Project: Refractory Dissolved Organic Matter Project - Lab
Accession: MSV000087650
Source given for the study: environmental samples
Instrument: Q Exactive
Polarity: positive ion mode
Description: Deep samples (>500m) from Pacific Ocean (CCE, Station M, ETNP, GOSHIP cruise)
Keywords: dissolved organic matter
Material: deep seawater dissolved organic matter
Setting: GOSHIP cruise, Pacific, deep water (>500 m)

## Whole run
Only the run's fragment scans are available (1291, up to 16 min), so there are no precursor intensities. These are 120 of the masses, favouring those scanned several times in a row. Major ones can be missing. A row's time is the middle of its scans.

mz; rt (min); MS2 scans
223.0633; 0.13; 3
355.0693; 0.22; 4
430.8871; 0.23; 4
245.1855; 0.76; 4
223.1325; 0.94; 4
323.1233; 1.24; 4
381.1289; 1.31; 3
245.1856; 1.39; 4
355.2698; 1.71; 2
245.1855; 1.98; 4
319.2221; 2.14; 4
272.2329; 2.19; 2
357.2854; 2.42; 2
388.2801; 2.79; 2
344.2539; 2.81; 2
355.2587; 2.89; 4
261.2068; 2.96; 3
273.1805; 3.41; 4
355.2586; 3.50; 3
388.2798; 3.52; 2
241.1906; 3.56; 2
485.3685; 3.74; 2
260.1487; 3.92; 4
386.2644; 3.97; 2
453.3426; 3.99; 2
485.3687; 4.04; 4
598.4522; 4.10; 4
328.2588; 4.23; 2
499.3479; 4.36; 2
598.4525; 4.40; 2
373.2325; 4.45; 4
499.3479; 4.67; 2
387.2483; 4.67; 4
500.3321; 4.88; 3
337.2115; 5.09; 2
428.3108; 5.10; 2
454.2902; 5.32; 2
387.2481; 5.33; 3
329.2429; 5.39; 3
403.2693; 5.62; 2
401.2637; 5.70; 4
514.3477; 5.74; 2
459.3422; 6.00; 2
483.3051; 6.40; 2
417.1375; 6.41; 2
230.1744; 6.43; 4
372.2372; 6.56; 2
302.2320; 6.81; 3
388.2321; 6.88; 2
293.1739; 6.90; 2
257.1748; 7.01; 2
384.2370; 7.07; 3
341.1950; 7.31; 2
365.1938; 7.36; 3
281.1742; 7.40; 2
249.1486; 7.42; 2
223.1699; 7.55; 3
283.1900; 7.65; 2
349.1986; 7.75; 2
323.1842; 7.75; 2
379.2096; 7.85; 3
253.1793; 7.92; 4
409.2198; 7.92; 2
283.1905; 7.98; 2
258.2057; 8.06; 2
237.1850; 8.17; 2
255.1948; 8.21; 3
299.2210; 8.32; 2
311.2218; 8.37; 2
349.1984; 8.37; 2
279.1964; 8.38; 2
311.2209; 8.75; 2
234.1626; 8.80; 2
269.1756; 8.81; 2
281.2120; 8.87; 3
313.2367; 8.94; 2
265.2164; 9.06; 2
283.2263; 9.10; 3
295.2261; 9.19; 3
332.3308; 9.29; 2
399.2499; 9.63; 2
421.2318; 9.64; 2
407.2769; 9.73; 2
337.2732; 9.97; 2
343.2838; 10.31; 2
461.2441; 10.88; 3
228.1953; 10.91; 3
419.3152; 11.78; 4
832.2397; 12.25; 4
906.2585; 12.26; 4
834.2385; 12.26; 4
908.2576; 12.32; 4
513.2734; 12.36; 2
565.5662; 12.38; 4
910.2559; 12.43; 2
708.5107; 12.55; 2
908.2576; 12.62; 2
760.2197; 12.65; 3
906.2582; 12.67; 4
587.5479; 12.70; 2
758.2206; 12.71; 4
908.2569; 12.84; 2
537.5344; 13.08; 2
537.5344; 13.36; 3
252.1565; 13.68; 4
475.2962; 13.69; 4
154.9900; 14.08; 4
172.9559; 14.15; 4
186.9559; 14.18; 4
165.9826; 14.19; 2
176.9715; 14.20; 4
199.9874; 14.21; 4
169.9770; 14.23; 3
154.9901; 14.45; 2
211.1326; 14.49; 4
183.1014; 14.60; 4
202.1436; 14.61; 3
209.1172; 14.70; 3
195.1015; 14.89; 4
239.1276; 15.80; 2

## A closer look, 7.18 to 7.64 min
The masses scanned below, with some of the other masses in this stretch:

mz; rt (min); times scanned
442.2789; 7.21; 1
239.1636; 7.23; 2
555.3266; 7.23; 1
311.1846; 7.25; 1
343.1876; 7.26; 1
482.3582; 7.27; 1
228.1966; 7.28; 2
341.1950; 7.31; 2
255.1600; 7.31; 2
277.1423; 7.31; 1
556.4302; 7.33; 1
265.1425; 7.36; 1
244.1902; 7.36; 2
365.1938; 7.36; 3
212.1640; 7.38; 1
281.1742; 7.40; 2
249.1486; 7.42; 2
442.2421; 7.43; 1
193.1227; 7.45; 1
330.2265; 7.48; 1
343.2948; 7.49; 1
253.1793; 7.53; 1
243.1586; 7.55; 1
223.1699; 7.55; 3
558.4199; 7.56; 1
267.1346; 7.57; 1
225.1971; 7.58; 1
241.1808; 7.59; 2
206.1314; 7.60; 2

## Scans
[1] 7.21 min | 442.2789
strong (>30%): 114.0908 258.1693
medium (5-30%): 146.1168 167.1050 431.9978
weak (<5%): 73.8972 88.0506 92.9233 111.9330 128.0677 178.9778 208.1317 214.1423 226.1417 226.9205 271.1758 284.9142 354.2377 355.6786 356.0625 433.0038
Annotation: Best ion formula, uncertain: C23H40NO7+. (p = 0.69).
Peaks:
- 258.1693 = C13H24NO4+
- 167.1050 = C10H15O2+
- 146.1168 = C7H16NO2+
- 114.0908 = C6H12NO+

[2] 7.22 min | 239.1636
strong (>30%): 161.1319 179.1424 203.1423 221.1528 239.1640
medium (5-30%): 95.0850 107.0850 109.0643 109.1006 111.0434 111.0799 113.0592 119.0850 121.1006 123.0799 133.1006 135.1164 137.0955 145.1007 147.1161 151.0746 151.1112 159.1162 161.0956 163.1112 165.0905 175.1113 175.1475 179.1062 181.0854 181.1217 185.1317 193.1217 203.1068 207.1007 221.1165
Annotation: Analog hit: 5-hydroxyculmorin | CC1(C)C(O)CCC2(C)C3C(O)CC2(C)C(O)C31 | [M+H-H2O]+ | delta +1.9793 | +O -CH2. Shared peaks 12, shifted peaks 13. That gives C14H23O3+. Treat the relationship as a lead only.
Peaks:
- 239.1640 = C14H23O3+ precursor
- 221.1528 = C14H21O2+
- 203.1423 = C14H19O+
- 179.1424 = C12H19O+
- 175.1475 = C13H19+
- 175.1113 = C12H15O+
- 165.0905 = C10H13O2+
- 163.1112 = C11H15O+
- 161.1319 = C12H17+
- 161.0956 = C11H13O+
- 159.1162 = C12H15+
- 151.1112 = C10H15O+
- 151.0746 = C9H11O2+
- 147.1161 = C11H15+
- 145.1007 = C11H13+
- 137.0955 = C9H13O+
- 135.1164 = C10H15+
- 133.1006 = C10H13+
- 123.0799 = C8H11O+
- 121.1006 = C9H13+
- 119.0850 = C9H11+
- 113.0592 = C6H9O2+
- 111.0799 = C7H11O+
- 109.1006 = C8H13+
- 109.0643 = C7H9O+
- 107.0850 = C8H11+
- 95.0850 = C7H11+

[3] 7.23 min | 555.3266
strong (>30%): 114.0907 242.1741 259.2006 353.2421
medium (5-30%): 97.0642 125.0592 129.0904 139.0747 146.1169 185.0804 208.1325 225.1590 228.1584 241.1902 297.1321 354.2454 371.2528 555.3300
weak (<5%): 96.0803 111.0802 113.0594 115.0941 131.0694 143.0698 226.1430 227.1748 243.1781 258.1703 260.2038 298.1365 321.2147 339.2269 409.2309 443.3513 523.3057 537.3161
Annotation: Best ion formula, uncertain: C28H47N2O9+. (p = 0.61).
Peaks:
- 555.3300 = C28H47N2O9+ precursor
- 371.2528 = C19H35N2O5+
- 353.2421 = C19H33N2O4+
- 339.2269 = C18H31N2O4+
- 297.1321 = C15H21O6+
- 259.2006 = C13H27N2O3+
- 242.1741 = C13H24NO3+
- 241.1902 = C13H25N2O2+
- 228.1584 = C12H22NO3+
- 227.1748 = C12H23N2O2+
- 225.1590 = C12H21N2O2+
- 208.1325 = C12H18NO2+
- 185.0804 = C9H13O4+
- 146.1169 = C7H16NO2+
- 139.0747 = C8H11O2+
- 129.0904 = C7H13O2+
- 125.0592 = C7H9O2+
- 114.0907 = C6H12NO+
- 97.0642 = C6H9O+

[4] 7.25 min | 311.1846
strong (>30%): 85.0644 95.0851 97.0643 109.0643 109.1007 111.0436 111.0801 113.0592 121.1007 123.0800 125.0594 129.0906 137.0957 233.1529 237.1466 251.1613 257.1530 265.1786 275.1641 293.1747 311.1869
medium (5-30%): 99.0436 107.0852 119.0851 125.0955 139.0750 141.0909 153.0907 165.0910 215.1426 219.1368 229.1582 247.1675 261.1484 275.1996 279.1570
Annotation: Composition C17H27O5+; not identified further. (p = 0.94).
Peaks:
- 311.1869 = C17H27O5+ precursor
- 293.1747 = C17H25O4+
- 279.1570 = C16H23O4+
- 275.1641 = C17H23O3+
- 265.1786 = C16H25O3+
- 261.1484 = C16H21O3+
- 257.1530 = C17H21O2+
- 247.1675 = C16H23O2+
- 237.1466 = C14H21O3+
- 233.1529 = C15H21O2+
- 229.1582 = C16H21O+
- 219.1368 = C14H19O2+
- 215.1426 = C15H19O+
- 165.0910 = C10H13O2+
- 153.0907 = C9H13O2+
- 141.0909 = C8H13O2+
- 139.0750 = C8H11O2+
- 137.0957 = C9H13O+
- 129.0906 = C7H13O2+
- 125.0955 = C8H13O+
- 125.0594 = C7H9O2+
- 123.0800 = C8H11O+
- 121.1007 = C9H13+
- 119.0851 = C9H11+
- 113.0592 = C6H9O2+
- 111.0801 = C7H11O+
- 111.0436 = C6H7O2+
- 109.1007 = C8H13+
- 109.0643 = C7H9O+
- 107.0852 = C8H11+
- 99.0436 = C5H7O2+
- 97.0643 = C6H9O+
- 95.0851 = C7H11+
- 85.0644 = C5H9O+

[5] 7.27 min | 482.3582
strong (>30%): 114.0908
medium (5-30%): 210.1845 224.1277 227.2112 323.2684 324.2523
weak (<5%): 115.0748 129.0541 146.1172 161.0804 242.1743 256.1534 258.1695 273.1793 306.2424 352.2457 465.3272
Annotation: Composition C26H48N3O5+; not identified further. (p = 0.95).
Peaks:
- 324.2523 = C19H34NO3+
- 323.2684 = C19H35N2O2+
- 258.1695 = C13H24NO4+
- 256.1534 = C13H22NO4+
- 227.2112 = C13H27N2O+
- 224.1277 = C12H18NO3+
- 210.1845 = C13H24NO+
- 114.0908 = C6H12NO+

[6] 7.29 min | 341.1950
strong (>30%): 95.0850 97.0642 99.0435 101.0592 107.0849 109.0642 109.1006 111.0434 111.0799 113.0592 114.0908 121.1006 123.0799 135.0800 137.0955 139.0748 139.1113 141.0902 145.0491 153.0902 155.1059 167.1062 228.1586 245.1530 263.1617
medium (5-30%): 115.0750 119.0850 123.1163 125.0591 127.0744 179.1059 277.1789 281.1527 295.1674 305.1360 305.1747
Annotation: Best ion formula, uncertain: C18H29O6+. (p = 0.52).
Peaks:
- 305.1747 = C18H25O4+
- 277.1789 = C17H25O3+
- 245.1530 = C16H21O2+
- 179.1059 = C11H15O2+
- 167.1062 = C10H15O2+
- 155.1059 = C9H15O2+
- 153.0902 = C9H13O2+
- 145.0491 = C6H9O4+
- 141.0902 = C8H13O2+
- 139.1113 = C9H15O+
- 139.0748 = C8H11O2+
- 137.0955 = C9H13O+
- 135.0800 = C9H11O+
- 127.0744 = C7H11O2+
- 125.0591 = C7H9O2+
- 123.1163 = C9H15+
- 123.0799 = C8H11O+
- 121.1006 = C9H13+
- 119.0850 = C9H11+
- 115.0750 = C6H11O2+
- 113.0592 = C6H9O2+
- 111.0799 = C7H11O+
- 111.0434 = C6H7O2+
- 109.1006 = C8H13+
- 109.0642 = C7H9O+
- 107.0849 = C8H11+
- 101.0592 = C5H9O2+
- 99.0435 = C5H7O2+
- 97.0642 = C6H9O+
- 95.0850 = C7H11+

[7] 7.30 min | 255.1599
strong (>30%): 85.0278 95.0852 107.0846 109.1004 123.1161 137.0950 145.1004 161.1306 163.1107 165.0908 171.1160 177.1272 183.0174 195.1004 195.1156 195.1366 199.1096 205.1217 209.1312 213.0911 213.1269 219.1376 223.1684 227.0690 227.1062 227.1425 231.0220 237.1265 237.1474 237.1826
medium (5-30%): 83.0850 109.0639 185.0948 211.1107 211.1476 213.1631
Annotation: Best ion formula, uncertain: C14H23O4+. A better scan would help confirm this.

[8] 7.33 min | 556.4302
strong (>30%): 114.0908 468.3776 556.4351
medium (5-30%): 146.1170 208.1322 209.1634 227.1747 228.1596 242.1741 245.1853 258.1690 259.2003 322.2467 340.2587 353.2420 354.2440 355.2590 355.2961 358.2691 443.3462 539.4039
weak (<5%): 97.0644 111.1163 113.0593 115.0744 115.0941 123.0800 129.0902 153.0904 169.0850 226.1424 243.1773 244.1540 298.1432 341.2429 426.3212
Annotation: Formula candidates: C30H58N3O6+ 0.88. If C30H58N3O6+: fragments: 539.4039 C30H55N2O6+, 468.3776 C26H50N3O4+, 443.3462 C24H47N2O5+, 426.3212 C24H44NO5+, 358.2691 C18H36N3O4+, 355.2590 C19H35N2O4+, 353.2420 C19H33N2O4+, 341.2429 C18H33N2O4+, 340.2587 C18H34N3O3+, 322.2467 C18H32N3O2+, 298.1432 C18H20NO3+, 259.2003 C13H27N2O3+, 258.1690 C13H24NO4+, 245.1853 C12H25N2O3+, 244.1540 C12H22NO4+, 242.1741 C13H24NO3+, 227.1747 C12H23N2O2+, 226.1424 C12H20NO3+, 209.1634 C12H21N2O+, 208.1322 C12H18NO2+, 169.0850 C9H13O3+, 153.0904 C9H13O2+, 146.1170 C7H16NO2+, 129.0902 C7H13O2+, 123.0800 C8H11O+, 115.0744 C6H11O2+, 114.0908 C6H12NO+, 113.0593 C6H9O2+, 111.1163 C8H15+, 97.0644 C6H9O+. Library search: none.

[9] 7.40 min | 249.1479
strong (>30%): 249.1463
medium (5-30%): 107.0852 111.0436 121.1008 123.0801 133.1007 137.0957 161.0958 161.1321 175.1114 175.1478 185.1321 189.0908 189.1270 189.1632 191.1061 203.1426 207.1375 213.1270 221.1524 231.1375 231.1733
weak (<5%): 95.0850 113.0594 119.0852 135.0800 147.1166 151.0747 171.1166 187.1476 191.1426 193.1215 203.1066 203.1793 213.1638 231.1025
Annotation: Composition C15H21O3+; not identified further. (p = 1.00).
Peaks:
- 249.1463 = C15H21O3+ precursor
- 231.1375 = C15H19O2+
- 221.1524 = C14H21O2+
- 213.1270 = C15H17O+
- 207.1375 = C13H19O2+
- 203.1426 = C14H19O+
- 203.1066 = C13H15O2+
- 193.1215 = C12H17O2+
- 191.1426 = C13H19O+
- 191.1061 = C12H15O2+
- 189.1270 = C13H17O+
- 189.0908 = C12H13O2+
- 187.1476 = C14H19+
- 185.1321 = C14H17+
- 175.1478 = C13H19+
- 175.1114 = C12H15O+
- 171.1166 = C13H15+
- 161.1321 = C12H17+
- 161.0958 = C11H13O+
- 151.0747 = C9H11O2+
- 147.1166 = C11H15+
- 137.0957 = C9H13O+
- 135.0800 = C9H11O+
- 133.1007 = C10H13+
- 123.0801 = C8H11O+
- 121.1008 = C9H13+
- 119.0852 = C9H11+
- 113.0594 = C6H9O2+
- 111.0436 = C6H7O2+
- 107.0852 = C8H11+
- 95.0850 = C7H11+

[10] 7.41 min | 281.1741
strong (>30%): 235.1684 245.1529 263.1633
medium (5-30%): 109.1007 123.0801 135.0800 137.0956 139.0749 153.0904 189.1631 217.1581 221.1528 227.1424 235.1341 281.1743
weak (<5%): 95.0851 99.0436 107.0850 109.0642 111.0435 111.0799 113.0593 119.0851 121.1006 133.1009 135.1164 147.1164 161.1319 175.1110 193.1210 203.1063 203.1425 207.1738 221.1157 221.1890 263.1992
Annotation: Composition C16H25O4+; not identified further. (p = 1.00).
Peaks:
- 281.1743 = C16H25O4+ precursor
- 263.1633 = C16H23O3+
- 245.1529 = C16H21O2+
- 235.1684 = C15H23O2+
- 227.1424 = C16H19O+
- 221.1528 = C14H21O2+
- 221.1157 = C13H17O3+
- 217.1581 = C15H21O+
- 203.1425 = C14H19O+
- 189.1631 = C14H21+
- 153.0904 = C9H13O2+
- 147.1164 = C11H15+
- 139.0749 = C8H11O2+
- 137.0956 = C9H13O+
- 135.1164 = C10H15+
- 135.0800 = C9H11O+
- 123.0801 = C8H11O+
- 121.1006 = C9H13+
- 111.0435 = C6H7O2+
- 109.1007 = C8H13+
- 109.0642 = C7H9O+
- 95.0851 = C7H11+

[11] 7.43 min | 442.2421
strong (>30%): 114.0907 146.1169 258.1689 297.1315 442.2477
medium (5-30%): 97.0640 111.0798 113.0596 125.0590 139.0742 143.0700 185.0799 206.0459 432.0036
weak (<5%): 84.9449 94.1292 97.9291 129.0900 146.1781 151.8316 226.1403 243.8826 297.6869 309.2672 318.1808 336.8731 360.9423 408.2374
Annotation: Formula candidates: C22H36NO8+ 0.66. If C22H36NO8+: peaks explained: 297.1315 C15H21O6+, 258.1689 C13H24NO4+, 185.0799 C9H13O4+, 143.0700 C7H11O3+, 139.0742 C8H11O2+, 129.0900 C7H13O2+, 125.0590 C7H9O2+, 113.0596 C6H9O2+, 111.0798 C7H11O+, 97.0640 C6H9O+. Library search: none.

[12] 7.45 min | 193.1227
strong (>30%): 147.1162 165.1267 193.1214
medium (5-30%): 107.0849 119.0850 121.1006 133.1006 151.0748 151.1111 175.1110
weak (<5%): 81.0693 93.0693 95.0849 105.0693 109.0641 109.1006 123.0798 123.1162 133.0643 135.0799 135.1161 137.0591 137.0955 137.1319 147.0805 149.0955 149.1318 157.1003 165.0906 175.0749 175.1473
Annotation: Composition C12H17O2+; not identified further. (p = 1.00).
Peaks:
- 193.1214 = C12H17O2+ precursor
- 175.1110 = C12H15O+
- 165.1267 = C11H17O+
- 165.0906 = C10H13O2+
- 151.1111 = C10H15O+
- 151.0748 = C9H11O2+
- 149.1318 = C11H17+
- 147.1162 = C11H15+
- 147.0805 = C10H11O+
- 137.0955 = C9H13O+
- 135.0799 = C9H11O+
- 133.1006 = C10H13+
- 123.0798 = C8H11O+
- 121.1006 = C9H13+
- 119.0850 = C9H11+
- 109.0641 = C7H9O+
- 107.0849 = C8H11+
- 105.0693 = C8H9+
- 95.0849 = C7H11+

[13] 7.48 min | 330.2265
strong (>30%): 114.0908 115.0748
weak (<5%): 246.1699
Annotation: Composition C17H32NO5+; not identified further. (p = 0.98).
Peaks:
- 246.1699 = C12H24NO4+
- 115.0748 = C6H11O2+
- 114.0908 = C6H12NO+

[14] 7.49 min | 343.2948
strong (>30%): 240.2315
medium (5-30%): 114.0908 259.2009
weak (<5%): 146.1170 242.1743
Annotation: Composition C19H39N2O3+; not identified further. (p = 1.00). Likely class: Carboxylic acids and derivatives.
Peaks:
- 259.2009 = C13H27N2O3+
- 240.2315 = C15H30NO+
- 114.0908 = C6H12NO+

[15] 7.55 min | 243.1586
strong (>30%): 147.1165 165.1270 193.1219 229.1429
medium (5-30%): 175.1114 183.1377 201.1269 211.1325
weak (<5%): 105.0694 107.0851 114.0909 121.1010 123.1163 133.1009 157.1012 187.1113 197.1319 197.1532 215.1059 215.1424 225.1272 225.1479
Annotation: C13H23O4+; most likely C13H22O4 as [M+H]+. No structure assigned. (p = 0.97).
Peaks:
- 229.1429 = C12H21O4+
- 211.1325 = C12H19O3+
- 197.1532 = C12H21O2+
- 193.1219 = C12H17O2+
- 183.1377 = C11H19O2+
- 175.1114 = C12H15O+
- 165.1270 = C11H17O+
- 147.1165 = C11H15+

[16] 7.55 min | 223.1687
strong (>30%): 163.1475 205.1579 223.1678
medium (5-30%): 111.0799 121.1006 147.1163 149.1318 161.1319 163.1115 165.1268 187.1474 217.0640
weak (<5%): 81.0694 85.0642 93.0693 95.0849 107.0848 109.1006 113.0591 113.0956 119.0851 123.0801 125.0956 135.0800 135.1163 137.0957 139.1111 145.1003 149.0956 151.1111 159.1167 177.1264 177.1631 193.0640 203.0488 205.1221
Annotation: Composition C14H23O2+; not identified further. (p = 1.00).
Peaks:
- 223.1678 = C14H23O2+ precursor
- 205.1579 = C14H21O+
- 187.1474 = C14H19+
- 177.1631 = C13H21+
- 177.1264 = C12H17O+
- 165.1268 = C11H17O+
- 163.1475 = C12H19+
- 163.1115 = C11H15O+
- 161.1319 = C12H17+
- 159.1167 = C12H15+
- 151.1111 = C10H15O+
- 149.1318 = C11H17+
- 149.0956 = C10H13O+
- 147.1163 = C11H15+
- 145.1003 = C11H13+
- 139.1111 = C9H15O+
- 137.0957 = C9H13O+
- 135.1163 = C10H15+
- 123.0801 = C8H11O+
- 121.1006 = C9H13+
- 119.0851 = C9H11+
- 113.0956 = C7H13O+
- 111.0799 = C7H11O+
- 109.1006 = C8H13+
- 107.0848 = C8H11+
- 95.0849 = C7H11+
- 85.0642 = C5H9O+

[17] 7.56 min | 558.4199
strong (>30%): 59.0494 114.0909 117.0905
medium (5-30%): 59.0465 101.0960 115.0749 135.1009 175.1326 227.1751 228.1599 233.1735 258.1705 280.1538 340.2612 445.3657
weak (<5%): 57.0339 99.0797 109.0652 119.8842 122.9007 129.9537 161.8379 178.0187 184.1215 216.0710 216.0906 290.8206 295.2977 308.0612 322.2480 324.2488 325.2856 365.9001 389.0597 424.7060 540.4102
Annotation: Composition C27H60NO10+; not identified further. (p = 0.98). Likely class: Organooxygen compounds.
Peaks:
- 280.1538 = C15H22NO4+
- 233.1735 = C12H25O4+
- 175.1326 = C9H19O3+
- 135.1009 = C6H15O3+
- 117.0905 = C6H13O2+
- 115.0749 = C6H11O2+
- 109.0652 = C7H9O+
- 101.0960 = C6H13O+
- 59.0494 = C3H7O+
- 57.0339 = C3H5O+

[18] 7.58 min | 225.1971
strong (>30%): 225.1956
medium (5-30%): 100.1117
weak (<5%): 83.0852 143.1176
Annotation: [M+H]+ of C13H24N2O: Dicyclohexylurea, O=C(NC1CCCCC1)NC1CCCCC1. (p = 0.98). Likely class: Organic carbonic acids and derivatives.
Peaks:
- 225.1956 = C13H25N2O+ precursor
- 143.1176 = C7H15N2O+ (*NC(=O)NC1CCCCC1)
- 100.1117 = C6H14N+ (*NC1CCCCC1)
- 83.0852 = C6H11+ (*C1CCCCC1)
Chance of each structure for C13H24N2O [M+H]+:
- Dicyclohexylurea, O=C(NC1CCCCC1)NC1CCCCC1 0.98
- something else 0.02

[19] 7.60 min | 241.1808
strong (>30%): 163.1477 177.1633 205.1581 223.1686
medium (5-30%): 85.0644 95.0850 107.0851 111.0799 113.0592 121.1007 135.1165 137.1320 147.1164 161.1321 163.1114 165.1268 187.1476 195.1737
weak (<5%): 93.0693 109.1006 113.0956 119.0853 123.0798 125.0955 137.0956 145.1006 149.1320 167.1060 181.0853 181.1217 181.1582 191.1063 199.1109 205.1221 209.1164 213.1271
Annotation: C14H25O3+; most likely C14H24O3 as [M+H]+. No structure assigned. (p = 0.92).
Peaks:
- 223.1686 = C14H23O2+
- 205.1581 = C14H21O+
- 195.1737 = C13H23O+
- 187.1476 = C14H19+
- 181.1582 = C12H21O+
- 177.1633 = C13H21+
- 165.1268 = C11H17O+
- 163.1477 = C12H19+
- 163.1114 = C11H15O+
- 161.1321 = C12H17+
- 149.1320 = C11H17+
- 147.1164 = C11H15+
- 137.1320 = C10H17+
- 135.1165 = C10H15+
- 121.1007 = C9H13+
- 113.0592 = C6H9O2+
- 111.0799 = C7H11O+
- 109.1006 = C8H13+
- 107.0851 = C8H11+
- 95.0850 = C7H11+
- 85.0644 = C5H9O+

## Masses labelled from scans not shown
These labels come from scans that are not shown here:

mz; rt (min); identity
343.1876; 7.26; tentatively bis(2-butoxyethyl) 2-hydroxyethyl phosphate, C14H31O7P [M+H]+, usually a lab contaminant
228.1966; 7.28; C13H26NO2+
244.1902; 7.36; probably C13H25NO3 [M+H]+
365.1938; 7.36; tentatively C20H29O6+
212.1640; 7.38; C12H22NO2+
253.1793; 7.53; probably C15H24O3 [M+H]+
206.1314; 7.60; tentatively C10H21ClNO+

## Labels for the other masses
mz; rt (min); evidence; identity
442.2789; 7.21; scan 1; tentatively C23H40NO7+
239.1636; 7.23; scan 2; C14H23O3+
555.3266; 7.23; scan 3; tentatively C28H47N2O9+
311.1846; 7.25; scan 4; C17H27O5+
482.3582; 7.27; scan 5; C26H48N3O5+
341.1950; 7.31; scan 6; tentatively C18H29O6+
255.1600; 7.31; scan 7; tentatively C14H23O4+
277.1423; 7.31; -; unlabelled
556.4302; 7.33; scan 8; unlabelled
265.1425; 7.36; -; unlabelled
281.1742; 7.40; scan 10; C16H25O4+
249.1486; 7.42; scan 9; C15H21O3+
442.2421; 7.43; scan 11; unlabelled
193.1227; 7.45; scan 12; C12H17O2+
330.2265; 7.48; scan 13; C17H32NO5+
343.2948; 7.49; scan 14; C19H39N2O3+
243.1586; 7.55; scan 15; probably C13H22O4 [M+H]+
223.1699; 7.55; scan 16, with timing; probably [M+H-H2O]+ of the molecule that gives 241.1808 (C14H24O3)
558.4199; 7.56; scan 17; C27H60NO10+
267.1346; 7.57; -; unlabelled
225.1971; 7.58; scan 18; Dicyclohexylurea, C13H24N2O [M+H]+, usually a lab contaminant
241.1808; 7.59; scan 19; probably C14H24O3 [M+H]+

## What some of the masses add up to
- At 7.59 min, 2 masses probably come from one molecule, C14H24O3: 241.1808 [M+H]+ and 223.1699 [M+H-H2O]+.